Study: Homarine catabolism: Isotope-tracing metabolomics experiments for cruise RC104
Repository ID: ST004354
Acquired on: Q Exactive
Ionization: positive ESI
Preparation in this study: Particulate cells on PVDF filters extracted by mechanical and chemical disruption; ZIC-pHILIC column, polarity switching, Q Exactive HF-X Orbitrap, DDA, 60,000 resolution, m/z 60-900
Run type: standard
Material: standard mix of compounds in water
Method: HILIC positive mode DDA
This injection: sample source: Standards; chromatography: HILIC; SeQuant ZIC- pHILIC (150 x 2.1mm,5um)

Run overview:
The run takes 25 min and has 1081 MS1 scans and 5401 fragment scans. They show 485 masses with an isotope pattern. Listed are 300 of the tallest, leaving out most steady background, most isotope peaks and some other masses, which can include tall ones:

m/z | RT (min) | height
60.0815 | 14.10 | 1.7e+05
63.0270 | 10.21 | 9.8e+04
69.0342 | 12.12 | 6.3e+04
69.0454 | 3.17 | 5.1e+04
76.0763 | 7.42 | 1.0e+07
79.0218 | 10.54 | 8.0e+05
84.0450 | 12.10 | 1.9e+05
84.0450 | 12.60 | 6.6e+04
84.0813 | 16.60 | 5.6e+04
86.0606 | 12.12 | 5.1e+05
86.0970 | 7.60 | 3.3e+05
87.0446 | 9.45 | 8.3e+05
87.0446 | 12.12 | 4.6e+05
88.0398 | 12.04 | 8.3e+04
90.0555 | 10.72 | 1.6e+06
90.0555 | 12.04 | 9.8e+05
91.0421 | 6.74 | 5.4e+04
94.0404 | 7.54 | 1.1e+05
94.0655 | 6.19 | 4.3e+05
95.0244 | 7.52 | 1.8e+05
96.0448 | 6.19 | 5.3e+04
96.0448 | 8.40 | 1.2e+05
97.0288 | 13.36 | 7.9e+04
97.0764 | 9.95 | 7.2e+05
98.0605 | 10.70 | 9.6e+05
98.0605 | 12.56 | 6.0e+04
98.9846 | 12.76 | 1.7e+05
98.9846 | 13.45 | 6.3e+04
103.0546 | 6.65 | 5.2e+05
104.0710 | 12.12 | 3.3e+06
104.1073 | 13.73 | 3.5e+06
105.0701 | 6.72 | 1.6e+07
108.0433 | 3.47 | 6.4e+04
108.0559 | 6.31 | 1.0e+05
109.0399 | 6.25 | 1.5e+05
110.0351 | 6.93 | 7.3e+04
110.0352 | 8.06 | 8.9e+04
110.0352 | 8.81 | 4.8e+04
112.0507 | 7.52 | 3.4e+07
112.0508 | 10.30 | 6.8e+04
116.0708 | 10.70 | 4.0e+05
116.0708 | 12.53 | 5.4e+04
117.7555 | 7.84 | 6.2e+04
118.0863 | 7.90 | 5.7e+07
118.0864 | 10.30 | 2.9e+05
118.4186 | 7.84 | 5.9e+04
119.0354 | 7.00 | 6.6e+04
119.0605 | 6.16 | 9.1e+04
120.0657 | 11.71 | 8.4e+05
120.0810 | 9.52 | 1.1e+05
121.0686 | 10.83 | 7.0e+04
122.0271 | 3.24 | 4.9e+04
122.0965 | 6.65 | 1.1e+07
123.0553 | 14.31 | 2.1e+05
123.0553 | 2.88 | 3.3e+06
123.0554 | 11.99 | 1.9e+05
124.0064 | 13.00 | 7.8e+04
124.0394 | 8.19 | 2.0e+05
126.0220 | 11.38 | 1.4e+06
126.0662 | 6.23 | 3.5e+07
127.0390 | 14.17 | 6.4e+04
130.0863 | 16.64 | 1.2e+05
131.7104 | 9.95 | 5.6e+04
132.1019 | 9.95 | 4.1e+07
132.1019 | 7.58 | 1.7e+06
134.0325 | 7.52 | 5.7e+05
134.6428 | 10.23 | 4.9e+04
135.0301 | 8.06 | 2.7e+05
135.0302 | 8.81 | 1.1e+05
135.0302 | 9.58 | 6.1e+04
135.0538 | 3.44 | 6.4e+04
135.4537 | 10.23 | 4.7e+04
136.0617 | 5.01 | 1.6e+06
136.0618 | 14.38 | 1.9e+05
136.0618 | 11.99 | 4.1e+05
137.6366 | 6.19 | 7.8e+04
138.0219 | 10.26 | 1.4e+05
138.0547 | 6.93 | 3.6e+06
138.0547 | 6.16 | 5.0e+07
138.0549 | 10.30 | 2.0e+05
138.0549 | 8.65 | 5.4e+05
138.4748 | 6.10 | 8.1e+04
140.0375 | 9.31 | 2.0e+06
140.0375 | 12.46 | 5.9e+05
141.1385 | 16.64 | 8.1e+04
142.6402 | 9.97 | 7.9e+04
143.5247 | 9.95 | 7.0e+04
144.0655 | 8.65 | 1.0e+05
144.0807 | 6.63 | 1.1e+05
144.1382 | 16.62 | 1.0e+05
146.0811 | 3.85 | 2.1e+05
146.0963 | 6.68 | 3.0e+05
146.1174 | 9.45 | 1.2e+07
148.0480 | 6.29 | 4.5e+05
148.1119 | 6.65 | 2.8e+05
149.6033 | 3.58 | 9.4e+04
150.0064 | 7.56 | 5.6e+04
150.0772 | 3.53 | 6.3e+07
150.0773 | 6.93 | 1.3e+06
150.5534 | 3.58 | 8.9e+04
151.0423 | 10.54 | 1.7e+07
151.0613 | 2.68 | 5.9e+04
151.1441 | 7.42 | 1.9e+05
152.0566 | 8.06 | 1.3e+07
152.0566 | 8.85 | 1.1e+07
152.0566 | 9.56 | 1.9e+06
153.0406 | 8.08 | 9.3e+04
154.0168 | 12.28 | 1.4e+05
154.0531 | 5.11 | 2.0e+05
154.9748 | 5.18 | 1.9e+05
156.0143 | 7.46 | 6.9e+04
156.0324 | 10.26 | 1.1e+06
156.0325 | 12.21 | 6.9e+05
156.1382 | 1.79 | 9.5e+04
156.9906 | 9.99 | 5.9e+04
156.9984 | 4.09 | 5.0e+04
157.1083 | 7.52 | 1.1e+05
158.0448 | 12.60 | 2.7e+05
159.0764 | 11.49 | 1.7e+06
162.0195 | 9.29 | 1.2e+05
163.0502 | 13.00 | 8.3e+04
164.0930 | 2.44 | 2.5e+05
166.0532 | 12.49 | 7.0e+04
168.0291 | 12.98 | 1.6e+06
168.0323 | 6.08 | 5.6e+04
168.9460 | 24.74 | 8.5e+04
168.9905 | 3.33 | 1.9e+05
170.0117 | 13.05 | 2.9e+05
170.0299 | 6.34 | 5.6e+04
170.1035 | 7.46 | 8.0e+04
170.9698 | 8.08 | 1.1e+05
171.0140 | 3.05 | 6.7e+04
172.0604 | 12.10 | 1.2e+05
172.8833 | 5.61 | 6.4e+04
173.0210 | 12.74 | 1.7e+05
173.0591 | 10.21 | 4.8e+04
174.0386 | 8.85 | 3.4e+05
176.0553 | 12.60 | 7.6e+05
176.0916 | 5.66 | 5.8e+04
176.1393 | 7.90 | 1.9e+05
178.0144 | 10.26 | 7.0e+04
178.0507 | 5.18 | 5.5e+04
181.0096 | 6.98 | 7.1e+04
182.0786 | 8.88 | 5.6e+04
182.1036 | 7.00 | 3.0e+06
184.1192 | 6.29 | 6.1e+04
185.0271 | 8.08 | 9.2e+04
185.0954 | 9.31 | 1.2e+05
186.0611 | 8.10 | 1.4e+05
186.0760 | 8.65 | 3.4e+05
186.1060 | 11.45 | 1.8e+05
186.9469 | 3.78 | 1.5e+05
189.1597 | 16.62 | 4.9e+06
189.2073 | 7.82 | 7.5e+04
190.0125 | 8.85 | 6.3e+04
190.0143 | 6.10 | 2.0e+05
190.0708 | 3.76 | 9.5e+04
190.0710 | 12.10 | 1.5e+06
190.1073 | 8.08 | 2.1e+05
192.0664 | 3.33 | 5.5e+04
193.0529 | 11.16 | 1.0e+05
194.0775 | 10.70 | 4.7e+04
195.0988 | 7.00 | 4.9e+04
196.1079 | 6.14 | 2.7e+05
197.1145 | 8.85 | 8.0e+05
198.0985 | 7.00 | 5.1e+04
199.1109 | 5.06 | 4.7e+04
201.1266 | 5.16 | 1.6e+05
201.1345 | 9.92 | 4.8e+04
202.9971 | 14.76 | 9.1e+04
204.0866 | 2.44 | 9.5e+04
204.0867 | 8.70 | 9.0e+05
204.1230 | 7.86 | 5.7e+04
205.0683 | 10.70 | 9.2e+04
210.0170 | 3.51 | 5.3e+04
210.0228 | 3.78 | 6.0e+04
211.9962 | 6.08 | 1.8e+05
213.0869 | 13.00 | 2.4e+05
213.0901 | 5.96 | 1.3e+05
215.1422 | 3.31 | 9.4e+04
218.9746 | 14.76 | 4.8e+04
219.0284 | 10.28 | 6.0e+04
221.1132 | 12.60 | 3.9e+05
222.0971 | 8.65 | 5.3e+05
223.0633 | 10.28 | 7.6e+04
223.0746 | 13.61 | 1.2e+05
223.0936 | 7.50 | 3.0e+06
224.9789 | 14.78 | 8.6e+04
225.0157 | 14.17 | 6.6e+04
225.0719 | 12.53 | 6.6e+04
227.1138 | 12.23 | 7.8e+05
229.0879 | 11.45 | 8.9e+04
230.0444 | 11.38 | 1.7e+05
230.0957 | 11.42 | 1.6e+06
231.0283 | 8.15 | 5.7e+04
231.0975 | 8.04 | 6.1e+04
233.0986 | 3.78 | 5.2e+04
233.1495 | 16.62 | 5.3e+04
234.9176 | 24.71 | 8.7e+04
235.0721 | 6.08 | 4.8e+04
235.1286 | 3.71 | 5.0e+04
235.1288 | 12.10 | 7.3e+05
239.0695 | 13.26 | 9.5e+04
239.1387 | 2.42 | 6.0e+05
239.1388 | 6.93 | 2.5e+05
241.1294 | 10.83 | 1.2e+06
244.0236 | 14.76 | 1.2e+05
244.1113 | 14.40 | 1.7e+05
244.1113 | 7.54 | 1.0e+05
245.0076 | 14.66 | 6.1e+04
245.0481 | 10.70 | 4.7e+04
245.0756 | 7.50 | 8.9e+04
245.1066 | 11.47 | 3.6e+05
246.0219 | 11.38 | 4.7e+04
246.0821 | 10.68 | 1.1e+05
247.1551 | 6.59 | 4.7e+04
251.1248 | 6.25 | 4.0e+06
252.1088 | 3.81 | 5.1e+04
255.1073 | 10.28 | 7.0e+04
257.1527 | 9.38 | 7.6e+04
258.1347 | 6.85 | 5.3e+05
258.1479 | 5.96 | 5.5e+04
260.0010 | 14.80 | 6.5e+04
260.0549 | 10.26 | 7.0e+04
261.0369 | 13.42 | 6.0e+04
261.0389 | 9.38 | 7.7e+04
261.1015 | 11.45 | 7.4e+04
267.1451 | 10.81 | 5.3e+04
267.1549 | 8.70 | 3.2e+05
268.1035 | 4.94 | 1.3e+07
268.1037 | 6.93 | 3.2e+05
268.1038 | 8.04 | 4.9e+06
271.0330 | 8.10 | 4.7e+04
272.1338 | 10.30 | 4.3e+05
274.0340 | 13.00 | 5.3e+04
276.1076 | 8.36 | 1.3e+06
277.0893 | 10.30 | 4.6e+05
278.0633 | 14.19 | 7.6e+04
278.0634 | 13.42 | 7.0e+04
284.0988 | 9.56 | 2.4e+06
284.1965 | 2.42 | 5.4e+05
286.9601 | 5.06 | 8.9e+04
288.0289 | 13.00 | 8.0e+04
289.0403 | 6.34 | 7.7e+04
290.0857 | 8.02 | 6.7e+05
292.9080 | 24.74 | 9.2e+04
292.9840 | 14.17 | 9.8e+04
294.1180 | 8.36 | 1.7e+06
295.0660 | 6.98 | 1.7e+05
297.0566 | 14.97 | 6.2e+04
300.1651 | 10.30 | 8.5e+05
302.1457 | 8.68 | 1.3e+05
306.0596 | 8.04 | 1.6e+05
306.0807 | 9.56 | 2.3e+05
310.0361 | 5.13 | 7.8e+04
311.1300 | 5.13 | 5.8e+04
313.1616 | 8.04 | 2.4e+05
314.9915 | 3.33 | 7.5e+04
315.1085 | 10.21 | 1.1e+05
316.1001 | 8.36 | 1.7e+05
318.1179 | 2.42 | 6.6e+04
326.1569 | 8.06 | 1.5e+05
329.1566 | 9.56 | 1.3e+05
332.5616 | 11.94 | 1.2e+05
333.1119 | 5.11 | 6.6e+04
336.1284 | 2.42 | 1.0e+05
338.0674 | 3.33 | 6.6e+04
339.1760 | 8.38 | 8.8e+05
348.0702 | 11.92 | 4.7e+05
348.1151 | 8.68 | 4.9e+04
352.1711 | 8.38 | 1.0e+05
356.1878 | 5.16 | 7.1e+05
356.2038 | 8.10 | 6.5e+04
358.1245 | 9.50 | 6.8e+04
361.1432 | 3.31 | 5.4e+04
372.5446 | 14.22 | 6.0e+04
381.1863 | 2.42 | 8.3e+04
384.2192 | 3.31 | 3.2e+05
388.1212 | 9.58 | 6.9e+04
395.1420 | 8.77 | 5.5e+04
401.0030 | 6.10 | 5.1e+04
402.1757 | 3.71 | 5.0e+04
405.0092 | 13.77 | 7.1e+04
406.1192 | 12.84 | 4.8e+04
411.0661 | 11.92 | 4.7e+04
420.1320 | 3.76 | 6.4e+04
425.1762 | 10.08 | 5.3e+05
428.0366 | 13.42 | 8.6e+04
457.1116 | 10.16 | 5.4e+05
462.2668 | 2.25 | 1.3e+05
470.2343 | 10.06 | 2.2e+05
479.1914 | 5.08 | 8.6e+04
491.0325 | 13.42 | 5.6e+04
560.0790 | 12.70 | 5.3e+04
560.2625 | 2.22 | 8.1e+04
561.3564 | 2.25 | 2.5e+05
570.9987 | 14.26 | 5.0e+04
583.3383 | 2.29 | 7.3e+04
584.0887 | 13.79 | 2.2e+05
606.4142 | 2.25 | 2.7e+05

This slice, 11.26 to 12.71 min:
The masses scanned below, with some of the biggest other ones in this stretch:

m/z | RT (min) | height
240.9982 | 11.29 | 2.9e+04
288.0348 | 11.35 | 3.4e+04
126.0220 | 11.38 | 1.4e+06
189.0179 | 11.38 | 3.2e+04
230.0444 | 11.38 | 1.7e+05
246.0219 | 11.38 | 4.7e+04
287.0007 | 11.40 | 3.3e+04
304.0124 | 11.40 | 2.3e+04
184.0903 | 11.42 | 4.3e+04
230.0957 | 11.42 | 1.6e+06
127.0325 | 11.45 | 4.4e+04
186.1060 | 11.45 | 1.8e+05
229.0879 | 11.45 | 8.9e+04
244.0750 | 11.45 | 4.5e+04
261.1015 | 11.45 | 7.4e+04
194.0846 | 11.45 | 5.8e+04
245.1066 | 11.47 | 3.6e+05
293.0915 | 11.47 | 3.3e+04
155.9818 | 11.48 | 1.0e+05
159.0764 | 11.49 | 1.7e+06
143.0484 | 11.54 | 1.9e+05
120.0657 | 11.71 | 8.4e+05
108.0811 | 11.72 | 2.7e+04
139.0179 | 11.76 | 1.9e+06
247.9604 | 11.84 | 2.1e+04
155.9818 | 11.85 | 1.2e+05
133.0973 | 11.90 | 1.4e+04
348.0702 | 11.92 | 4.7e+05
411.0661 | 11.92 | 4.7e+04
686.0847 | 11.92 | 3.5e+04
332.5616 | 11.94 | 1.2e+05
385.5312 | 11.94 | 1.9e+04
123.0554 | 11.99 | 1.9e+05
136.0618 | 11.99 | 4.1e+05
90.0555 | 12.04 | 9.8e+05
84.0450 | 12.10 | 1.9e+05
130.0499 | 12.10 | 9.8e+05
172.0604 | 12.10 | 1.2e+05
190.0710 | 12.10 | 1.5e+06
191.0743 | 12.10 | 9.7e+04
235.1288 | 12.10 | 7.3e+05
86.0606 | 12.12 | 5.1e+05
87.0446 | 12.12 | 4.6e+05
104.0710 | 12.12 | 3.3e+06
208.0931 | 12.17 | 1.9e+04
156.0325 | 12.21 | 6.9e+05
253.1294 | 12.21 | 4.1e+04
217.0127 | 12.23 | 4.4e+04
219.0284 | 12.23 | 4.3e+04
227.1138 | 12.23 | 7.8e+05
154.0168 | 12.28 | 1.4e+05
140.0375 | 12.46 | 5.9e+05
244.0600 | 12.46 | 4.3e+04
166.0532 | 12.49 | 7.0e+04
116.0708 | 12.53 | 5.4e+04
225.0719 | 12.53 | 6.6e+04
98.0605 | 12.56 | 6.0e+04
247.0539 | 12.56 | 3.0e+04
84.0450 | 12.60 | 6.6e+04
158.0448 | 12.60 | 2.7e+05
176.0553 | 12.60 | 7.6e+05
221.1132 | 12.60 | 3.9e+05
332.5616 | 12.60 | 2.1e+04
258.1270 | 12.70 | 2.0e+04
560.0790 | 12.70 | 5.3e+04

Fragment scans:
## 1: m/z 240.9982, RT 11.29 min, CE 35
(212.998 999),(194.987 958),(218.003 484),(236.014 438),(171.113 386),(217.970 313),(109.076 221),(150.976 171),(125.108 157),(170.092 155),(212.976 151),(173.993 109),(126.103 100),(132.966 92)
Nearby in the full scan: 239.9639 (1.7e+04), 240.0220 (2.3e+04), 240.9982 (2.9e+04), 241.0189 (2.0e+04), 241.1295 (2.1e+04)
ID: Unknown. The spectrum may be mixed.

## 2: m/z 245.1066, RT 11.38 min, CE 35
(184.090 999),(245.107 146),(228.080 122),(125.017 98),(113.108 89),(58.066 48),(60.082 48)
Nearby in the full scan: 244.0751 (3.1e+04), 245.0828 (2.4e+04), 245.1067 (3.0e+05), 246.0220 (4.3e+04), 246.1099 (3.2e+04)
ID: Composition C9H17N4O2S+; not identified further.
Peak formulas, by exact mass: 58.066 C3H8N+; 60.082 C3H10N+; 113.108 C6H13N2+; 125.017 C5H5N2S+; 184.090 C8H14N3S+ loss of CH3NO2; 228.080 C9H14N3O2S+ loss of NH3; 245.107 C9H17N4O2S+ precursor

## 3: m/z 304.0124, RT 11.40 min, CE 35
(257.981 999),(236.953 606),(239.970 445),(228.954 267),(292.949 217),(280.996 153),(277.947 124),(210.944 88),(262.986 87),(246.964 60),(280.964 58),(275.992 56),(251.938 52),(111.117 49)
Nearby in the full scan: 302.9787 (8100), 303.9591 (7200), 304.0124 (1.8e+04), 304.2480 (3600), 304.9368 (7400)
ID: Likely inorganic or metal-containing ion.

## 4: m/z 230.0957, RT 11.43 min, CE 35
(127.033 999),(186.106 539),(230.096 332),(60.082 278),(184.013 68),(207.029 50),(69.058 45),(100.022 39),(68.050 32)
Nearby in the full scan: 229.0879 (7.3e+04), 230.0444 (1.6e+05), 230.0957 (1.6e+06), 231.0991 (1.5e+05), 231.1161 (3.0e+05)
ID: Ergothioneine, C9H15N3O2S, [M+H]+, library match (level 2). SMILES C[N+](C)(C)C(Cc1c[nH]c(=S)[nH]1)C(=O)[O-]. (Carboxylic acids and derivatives).
Peak formulas, by exact mass: 60.082 C3H10N+ protonated trimethylamine; 68.050 C4H6N+; 100.022 C4H6NS+; 127.033 C5H7N2S+; 186.106 C8H16N3S+ loss of CO2; 230.096 C9H16N3O2S+ precursor

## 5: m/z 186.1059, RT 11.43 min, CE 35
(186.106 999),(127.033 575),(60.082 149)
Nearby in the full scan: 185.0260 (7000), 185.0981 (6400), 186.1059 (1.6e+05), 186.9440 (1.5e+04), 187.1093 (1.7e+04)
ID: Comes out with scan 4, which has this ion among its fragments, so it may be a piece broken off in the ion source. Going by this scan only: Composition C8H16N3S+; not identified further. Possibly formed in the source.
Peak formulas, by exact mass: 60.082 C3H10N+; 127.033 C5H7N2S+ loss of C3H9N; 186.106 C8H16N3S+ precursor

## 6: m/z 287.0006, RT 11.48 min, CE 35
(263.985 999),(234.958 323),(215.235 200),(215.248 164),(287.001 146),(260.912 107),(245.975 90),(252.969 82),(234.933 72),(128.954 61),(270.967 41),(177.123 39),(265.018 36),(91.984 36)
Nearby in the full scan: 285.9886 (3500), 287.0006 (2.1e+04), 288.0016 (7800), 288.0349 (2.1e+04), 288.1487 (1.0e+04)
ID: Likely inorganic or metal-containing ion.

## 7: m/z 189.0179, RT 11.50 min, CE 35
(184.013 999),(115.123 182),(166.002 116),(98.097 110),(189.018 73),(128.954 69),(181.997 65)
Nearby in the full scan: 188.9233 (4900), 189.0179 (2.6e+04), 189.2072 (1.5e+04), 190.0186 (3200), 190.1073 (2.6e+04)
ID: Not annotated.

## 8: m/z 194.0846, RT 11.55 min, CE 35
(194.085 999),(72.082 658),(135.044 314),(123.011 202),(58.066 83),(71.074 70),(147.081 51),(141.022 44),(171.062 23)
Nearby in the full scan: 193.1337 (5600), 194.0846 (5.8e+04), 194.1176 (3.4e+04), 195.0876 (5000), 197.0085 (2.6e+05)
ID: Best ion formula, uncertain: C7H16NO3S+.
Peak formulas, by exact mass: 58.066 C3H8N+; 72.082 C4H10N+; 123.011 C3H7O3S+ loss of C4H9N; 194.085 C7H16NO3S+ precursor

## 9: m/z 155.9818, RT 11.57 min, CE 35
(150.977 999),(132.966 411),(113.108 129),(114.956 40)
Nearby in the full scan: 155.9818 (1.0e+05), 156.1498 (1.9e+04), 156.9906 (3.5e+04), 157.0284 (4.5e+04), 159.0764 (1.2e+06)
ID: Likely inorganic or metal-containing ion.

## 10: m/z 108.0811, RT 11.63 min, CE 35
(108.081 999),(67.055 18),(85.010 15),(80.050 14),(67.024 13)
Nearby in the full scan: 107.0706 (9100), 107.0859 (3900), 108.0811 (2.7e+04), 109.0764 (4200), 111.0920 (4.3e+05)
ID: Best ion formula, uncertain: C7H10N+.
Peak formulas, by exact mass: 67.055 C5H7+ loss of C2H3N; 80.050 C5H6N+ loss of C2H4; 108.081 C7H10N+ precursor

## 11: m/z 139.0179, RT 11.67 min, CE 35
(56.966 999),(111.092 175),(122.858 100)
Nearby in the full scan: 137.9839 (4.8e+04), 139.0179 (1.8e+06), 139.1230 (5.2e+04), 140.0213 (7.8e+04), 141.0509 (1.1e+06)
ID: Likely inorganic or metal-containing ion. A better scan would help confirm this.

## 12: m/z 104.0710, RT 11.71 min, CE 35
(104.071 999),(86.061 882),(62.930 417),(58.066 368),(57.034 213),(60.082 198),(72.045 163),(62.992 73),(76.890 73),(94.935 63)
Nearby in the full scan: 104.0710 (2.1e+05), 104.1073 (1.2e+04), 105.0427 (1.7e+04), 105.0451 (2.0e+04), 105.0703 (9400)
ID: Likely 3-aminoisobutanoic acid, CC(CN)C(=O)O (C4H9NO2, [M+H]+).
Peak formulas, by exact mass: 57.034 C3H5O+ loss of CH5NO; 58.066 C3H8N+ loss of CH2O2; 60.082 C3H10N+ loss of CO2; 72.045 C3H6NO+ loss of CH4O; 86.061 C4H8NO+ loss of H2O; 104.071 C4H10NO2+ precursor
Possible structures for C4H9NO2 [M+H]+ (probability): 0.75 3-aminoisobutanoic acid, CC(CN)C(=O)O; 0.25 not listed

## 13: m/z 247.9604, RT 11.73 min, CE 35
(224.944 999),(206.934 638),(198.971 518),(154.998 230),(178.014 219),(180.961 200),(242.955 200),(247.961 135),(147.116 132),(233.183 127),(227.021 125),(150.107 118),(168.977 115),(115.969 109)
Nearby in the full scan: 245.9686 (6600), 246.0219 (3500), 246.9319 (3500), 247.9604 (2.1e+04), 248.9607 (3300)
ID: Likely inorganic or metal-containing ion. A better scan would help confirm this.

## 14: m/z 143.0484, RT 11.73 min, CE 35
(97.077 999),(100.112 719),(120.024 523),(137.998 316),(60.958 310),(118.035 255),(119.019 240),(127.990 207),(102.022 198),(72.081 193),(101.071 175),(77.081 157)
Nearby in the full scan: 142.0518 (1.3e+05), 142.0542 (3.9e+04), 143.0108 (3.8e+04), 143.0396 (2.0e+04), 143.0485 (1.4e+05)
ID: Composition C2H11N2O3S+; not identified further. Another ion of the same compound would help confirm this. Some main peaks are unassigned, so the spectrum may be mixed.

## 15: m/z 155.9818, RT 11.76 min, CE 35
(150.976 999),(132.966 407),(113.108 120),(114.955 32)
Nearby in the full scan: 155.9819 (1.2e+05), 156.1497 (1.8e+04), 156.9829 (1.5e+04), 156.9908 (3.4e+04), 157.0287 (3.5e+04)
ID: Likely inorganic or metal-containing ion.

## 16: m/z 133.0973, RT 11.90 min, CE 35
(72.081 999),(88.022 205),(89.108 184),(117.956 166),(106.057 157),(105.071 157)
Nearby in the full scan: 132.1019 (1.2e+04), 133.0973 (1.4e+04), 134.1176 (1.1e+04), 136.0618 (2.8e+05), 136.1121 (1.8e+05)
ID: Losses from the precursor: CO2 to 89.108. Low-mass fragments fit 89.108 C4H13N2+.

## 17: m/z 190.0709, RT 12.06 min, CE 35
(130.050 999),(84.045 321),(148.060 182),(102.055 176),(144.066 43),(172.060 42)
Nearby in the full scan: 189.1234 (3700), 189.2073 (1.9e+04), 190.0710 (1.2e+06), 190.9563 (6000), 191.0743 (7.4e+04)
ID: Putatively N-acetyl-dl-glutamic acid (C7H11NO5, [M+H]+): CC(O)=NC(CCC(=O)O)C(=O)O. Belongs to Carboxylic acids and derivatives.
Peak formulas, by exact mass: 84.045 C4H6NO+; 102.055 C4H8NO2+ loss of C3H4O3; 130.050 C5H8NO3+ loss of C2H4O2; 144.066 C6H10NO3+ loss of CH2O2; 148.060 C5H10NO4+ loss of C2H2O; 172.060 C7H10NO4+ loss of H2O

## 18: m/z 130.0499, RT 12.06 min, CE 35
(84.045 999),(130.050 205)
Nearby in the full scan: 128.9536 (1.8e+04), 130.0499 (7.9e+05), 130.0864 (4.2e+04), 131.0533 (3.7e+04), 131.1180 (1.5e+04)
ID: Comes out with scan 17, which has this ion among its fragments, so it may be a piece broken off in the ion source. From this scan alone: Composition C5H8NO3+; not identified further.
Peak formulas, by exact mass: 84.045 C4H6NO+ loss of CH2O2; 130.050 C5H8NO3+ precursor
Possible structures for C5H7NO3 [M+H]+ (probability): 0.15 Pyroglutamic acid, O=C1CCC(C(=O)O)N1; 0.04 (3-methyl-4-oxoazetidin-2-yl) formate, CC1C(=O)NC1OC=O; 0.81 not listed

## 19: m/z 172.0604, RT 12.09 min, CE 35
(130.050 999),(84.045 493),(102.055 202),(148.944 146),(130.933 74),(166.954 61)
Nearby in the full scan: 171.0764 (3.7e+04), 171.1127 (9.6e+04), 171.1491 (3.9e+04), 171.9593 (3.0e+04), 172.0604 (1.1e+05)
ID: Comes out with scan 17, and the two masses fit one molecule, C7H11NO5, as [M+H]+ there and [M+H-H2O]+ here. The ion is then C7H10NO4+.
Peak formulas, by exact mass: 84.045 C4H6NO+ loss of C3H4O3; 102.055 C4H8NO2+ loss of C3H2O2; 130.050 C5H8NO3+ loss of C2H2O

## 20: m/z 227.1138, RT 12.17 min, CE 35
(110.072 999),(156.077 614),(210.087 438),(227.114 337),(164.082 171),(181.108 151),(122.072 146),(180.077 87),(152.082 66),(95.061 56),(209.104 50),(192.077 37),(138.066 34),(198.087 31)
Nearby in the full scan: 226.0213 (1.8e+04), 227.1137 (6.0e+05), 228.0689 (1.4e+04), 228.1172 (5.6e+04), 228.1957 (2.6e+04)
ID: Level 2: Carnosine | C9H14N4O3 | [M+H]+ | NCCC(O)=NC(Cc1cnc[nH]1)C(=O)O. Compound class: Peptidomimetics.
Peak formulas, by exact mass: 95.061 C5H7N2+; 110.072 C5H8N3+ histidine immonium; 122.072 C6H8N3+; 138.066 C6H8N3O+ loss of C3H7NO2; 152.082 C7H10N3O+ loss of C2H5NO2; 156.077 C6H10N3O2+ loss of C3H5NO; 164.082 C8H10N3O+ loss of CH5NO2; 180.077 C8H10N3O2+ loss of CH5NO; 181.108 C8H13N4O+ loss of CH2O2; 192.077 C9H10N3O2+ loss of H2O + NH3; 198.087 C8H12N3O3+ loss of CH3N; 209.104 C9H13N4O2+ loss of H2O; 210.087 C9H12N3O3+ loss of NH3; 227.114 C9H15N4O3+ precursor

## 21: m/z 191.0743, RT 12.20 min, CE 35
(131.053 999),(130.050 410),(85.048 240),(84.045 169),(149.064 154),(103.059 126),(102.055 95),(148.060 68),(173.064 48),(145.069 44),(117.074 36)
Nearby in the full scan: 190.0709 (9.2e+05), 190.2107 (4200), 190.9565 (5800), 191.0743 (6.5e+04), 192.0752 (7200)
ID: Losses from the precursor: C2H2O to 149.064, C2H4O2 to 131.053.

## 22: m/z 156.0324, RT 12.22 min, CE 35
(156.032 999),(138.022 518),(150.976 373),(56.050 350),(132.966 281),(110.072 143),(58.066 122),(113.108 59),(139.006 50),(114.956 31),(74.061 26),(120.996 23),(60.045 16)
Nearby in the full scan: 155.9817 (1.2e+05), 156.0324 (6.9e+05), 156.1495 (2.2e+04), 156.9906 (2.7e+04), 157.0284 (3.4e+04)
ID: Ion C3H10NO4S+, likely [M+H]+ of C3H9NO4S; structure open. Class: Organic sulfonic acids and derivatives.
Peak formulas, by exact mass: 56.050 C3H6N+; 58.066 C3H8N+ loss of H2O4S; 74.061 C3H8NO+ loss of H2O3S; 120.996 C3H5O3S+ loss of H2O + NH3; 138.022 C3H8NO3S+ loss of H2O; 139.006 C3H7O4S+ loss of NH3; 156.032 C3H10NO4S+ precursor
Possible structures for C3H9NO4S [M+H]+ (probability): 0.08 Cysteinolic acid, NC(CO)CS(=O)(=O)O; 0.08 3-amino-2-hydroxypropane-1-sulfonic acid, NCC(O)CS(=O)(=O)O; 0.84 not listed

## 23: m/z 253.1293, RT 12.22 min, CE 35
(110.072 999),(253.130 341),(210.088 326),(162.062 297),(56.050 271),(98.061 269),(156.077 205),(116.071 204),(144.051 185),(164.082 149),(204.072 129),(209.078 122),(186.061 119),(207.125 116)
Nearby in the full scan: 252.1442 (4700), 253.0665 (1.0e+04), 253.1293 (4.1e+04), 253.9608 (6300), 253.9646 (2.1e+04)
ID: Ion C11H17N4O3+, likely [M+H]+ of C11H16N4O3; structure open. Class: Carboxylic acids and derivatives.
Peak formulas, by exact mass: 56.050 C3H6N+; 98.061 C5H8NO+; 110.072 C5H8N3+; 116.071 C5H10NO2+; 156.077 C6H10N3O2+ loss of C5H7NO; 164.082 C8H10N3O+ loss of C3H7NO2; 207.125 C10H15N4O+ loss of CH2O2; 210.088 C9H12N3O3+ loss of C2H5N; 253.130 C11H17N4O3+ precursor
Possible structures for C11H16N4O3 [M+H]+ (probability): 0.11 O=C(CCN1CC1)NC(Cc1cnc[nH]1)C(=O)O (in silico); 0.09 Histidylproline, NC(Cc1c[nH]cn1)C(=O)N1CCCC1C(=O)O; 0.04 Pro-His, O=C(O)C(Cc1cnc[nH]1)NC(=O)C1CCCN1; 0.76 not listed

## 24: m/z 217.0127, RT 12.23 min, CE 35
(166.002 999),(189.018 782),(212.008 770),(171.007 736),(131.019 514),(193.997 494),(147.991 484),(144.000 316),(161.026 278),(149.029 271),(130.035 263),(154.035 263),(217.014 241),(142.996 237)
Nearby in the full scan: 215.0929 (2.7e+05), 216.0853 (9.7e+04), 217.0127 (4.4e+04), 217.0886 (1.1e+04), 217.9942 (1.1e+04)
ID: Losses from the precursor: CO to 189.018, CH2O2 to 171.007.

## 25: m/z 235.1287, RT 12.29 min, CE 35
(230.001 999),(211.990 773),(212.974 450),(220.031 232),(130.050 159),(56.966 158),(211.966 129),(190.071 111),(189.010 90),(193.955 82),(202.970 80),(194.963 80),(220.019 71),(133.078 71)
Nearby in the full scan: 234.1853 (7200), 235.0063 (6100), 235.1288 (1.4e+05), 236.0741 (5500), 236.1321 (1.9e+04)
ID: Best ion formula, uncertain: C9H19N2O5+. A better scan would help confirm this. Some main peaks are unassigned, so the spectrum may be mixed.

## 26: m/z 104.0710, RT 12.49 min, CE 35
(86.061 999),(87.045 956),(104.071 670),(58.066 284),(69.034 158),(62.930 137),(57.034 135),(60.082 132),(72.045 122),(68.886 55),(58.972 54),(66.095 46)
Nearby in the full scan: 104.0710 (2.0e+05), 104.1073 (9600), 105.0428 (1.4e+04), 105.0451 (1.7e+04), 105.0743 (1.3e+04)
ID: [M+H]+ of C4H9NO2; best candidate, uncertain: gamma-Aminobutyric acid, NCCCC(=O)O.
Peak formulas, by exact mass: 57.034 C3H5O+ loss of CH5NO; 58.066 C3H8N+ loss of CH2O2; 60.082 C3H10N+ loss of CO2; 69.034 C4H5O+ loss of H2O + NH3; 72.045 C3H6NO+ loss of CH4O; 86.061 C4H8NO+ loss of H2O; 87.045 C4H7O2+ loss of NH3; 104.071 C4H10NO2+ precursor
Possible structures for C4H9NO2 [M+H]+ (probability): 0.56 gamma-Aminobutyric acid, NCCCC(=O)O; 0.04 3-Aminobutanoic acid, CC(N)CC(=O)O; 0.40 not listed

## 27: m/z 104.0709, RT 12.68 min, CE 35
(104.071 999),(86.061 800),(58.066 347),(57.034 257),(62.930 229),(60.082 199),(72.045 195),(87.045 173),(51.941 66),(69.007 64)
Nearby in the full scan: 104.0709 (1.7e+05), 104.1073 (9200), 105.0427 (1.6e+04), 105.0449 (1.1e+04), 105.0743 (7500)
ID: Likely 3-aminoisobutanoic acid, CC(CN)C(=O)O (C4H9NO2, [M+H]+).
Peak formulas, by exact mass: 57.034 C3H5O+ loss of CH5NO; 58.066 C3H8N+ loss of CH2O2; 60.082 C3H10N+ loss of CO2; 72.045 C3H6NO+ loss of CH4O; 86.061 C4H8NO+ loss of H2O; 87.045 C4H7O2+ loss of NH3; 104.071 C4H10NO2+ precursor
Possible structures for C4H9NO2 [M+H]+ (probability): 0.75 3-aminoisobutanoic acid, CC(CN)C(=O)O; 0.25 not listed

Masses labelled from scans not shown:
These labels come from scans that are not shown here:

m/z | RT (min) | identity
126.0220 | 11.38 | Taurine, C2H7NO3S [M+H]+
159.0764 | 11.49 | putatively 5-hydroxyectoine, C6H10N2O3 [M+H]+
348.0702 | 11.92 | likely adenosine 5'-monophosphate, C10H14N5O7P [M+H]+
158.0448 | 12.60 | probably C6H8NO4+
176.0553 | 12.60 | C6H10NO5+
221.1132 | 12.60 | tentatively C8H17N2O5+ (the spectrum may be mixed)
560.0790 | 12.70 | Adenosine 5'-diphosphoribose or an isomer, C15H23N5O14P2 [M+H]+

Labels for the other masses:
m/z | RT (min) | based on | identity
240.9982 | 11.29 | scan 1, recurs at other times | unknown (perhaps background, or a peak's tail)
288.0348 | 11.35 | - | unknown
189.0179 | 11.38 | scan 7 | unknown
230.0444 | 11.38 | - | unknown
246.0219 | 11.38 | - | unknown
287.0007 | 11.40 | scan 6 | probably an inorganic or metal-containing ion
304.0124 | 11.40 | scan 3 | probably an inorganic or metal-containing ion
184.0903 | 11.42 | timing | probably an in-source fragment of the molecule that gives 245.1066 (C9H17N4O2S+)
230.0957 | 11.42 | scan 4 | putatively Ergothioneine, C9H15N3O2S [M+H]+
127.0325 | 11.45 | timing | probably an in-source fragment of the molecule that gives 230.0957 (putatively Ergothioneine)
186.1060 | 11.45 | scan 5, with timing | C8H16N3S+, probably an in-source fragment of the molecule that gives 230.0957 (putatively Ergothioneine)
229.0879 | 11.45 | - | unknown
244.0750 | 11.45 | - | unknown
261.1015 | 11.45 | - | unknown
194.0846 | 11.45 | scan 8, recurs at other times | tentatively C7H16NO3S+ (perhaps background, or a peak's tail)
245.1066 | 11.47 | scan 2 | C9H17N4O2S+
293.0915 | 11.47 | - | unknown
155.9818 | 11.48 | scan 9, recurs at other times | probably an inorganic or metal-containing ion (perhaps background, or a peak's tail)
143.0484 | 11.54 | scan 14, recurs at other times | probably C2H11N2O3S+ (the spectrum may be mixed) (perhaps background, or a peak's tail)
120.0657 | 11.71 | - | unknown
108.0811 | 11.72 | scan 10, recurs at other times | tentatively C7H10N+ (perhaps background, or a peak's tail)
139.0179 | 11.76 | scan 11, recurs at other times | probably an inorganic or metal-containing ion (perhaps background, or a peak's tail)
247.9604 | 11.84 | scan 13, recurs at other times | probably an inorganic or metal-containing ion (perhaps background, or a peak's tail)
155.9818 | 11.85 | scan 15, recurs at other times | probably an inorganic or metal-containing ion (perhaps background, or a peak's tail)
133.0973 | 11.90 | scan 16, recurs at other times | unknown (perhaps background, or a peak's tail)
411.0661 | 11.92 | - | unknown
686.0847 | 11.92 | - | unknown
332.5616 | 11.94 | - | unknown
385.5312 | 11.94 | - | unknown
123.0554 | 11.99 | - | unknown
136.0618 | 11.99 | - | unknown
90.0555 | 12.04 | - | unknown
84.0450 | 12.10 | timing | probably an in-source fragment of the molecule that gives 190.0710 (putatively N-acetyl-dl-glutamic acid)
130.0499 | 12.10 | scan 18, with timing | C5H8NO3+, probably an in-source fragment of the molecule that gives 190.0710 (putatively N-acetyl-dl-glutamic acid)
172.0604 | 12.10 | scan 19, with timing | probably [M+H-H2O]+ of the molecule that gives 190.0710 (putatively N-acetyl-dl-glutamic acid)
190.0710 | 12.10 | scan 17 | putatively N-acetyl-dl-glutamic acid, C7H11NO5 [M+H]+
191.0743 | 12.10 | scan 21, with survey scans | probably an isotope peak of 190.0710
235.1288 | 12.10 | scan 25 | tentatively C9H19N2O5+ (the spectrum may be mixed)
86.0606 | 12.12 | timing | probably [M+H-H2O]+ of the molecule that gives 104.0710 (likely 3-aminoisobutanoic acid)
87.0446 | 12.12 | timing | probably [M+H-NH3]+ of the molecule that gives 104.0710 (likely 3-aminoisobutanoic acid)
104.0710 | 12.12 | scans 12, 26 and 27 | likely 3-aminoisobutanoic acid, C4H9NO2 [M+H]+
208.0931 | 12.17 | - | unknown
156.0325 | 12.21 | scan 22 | probably C3H9NO4S [M+H]+
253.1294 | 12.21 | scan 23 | probably C11H16N4O3 [M+H]+
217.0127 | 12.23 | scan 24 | unknown
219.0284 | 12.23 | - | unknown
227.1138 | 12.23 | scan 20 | putatively Carnosine, C9H14N4O3 [M+H]+
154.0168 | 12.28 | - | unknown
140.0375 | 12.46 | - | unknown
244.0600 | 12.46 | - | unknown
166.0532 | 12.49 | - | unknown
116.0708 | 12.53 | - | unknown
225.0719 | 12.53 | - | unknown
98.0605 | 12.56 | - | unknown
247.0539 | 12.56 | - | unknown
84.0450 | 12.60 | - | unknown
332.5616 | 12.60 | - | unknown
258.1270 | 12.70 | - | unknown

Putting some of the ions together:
- At 11.42 min, 3 masses probably come from one molecule, putatively Ergothioneine (C9H15N3O2S): 230.0957 [M+H]+, 127.0325 fragment and 186.1060 fragment.
- At 12.10 min, 4 masses probably come from one molecule, putatively N-acetyl-dl-glutamic acid (C7H11NO5): 190.0710 [M+H]+, 172.0604 [M+H-H2O]+, 84.0450 fragment and 130.0499 fragment.
- At 12.12 min, 3 masses probably come from one molecule, likely 3-aminoisobutanoic acid (C4H9NO2): 104.0710 [M+H]+, 86.0606 [M+H-H2O]+ and 87.0446 [M+H-NH3]+.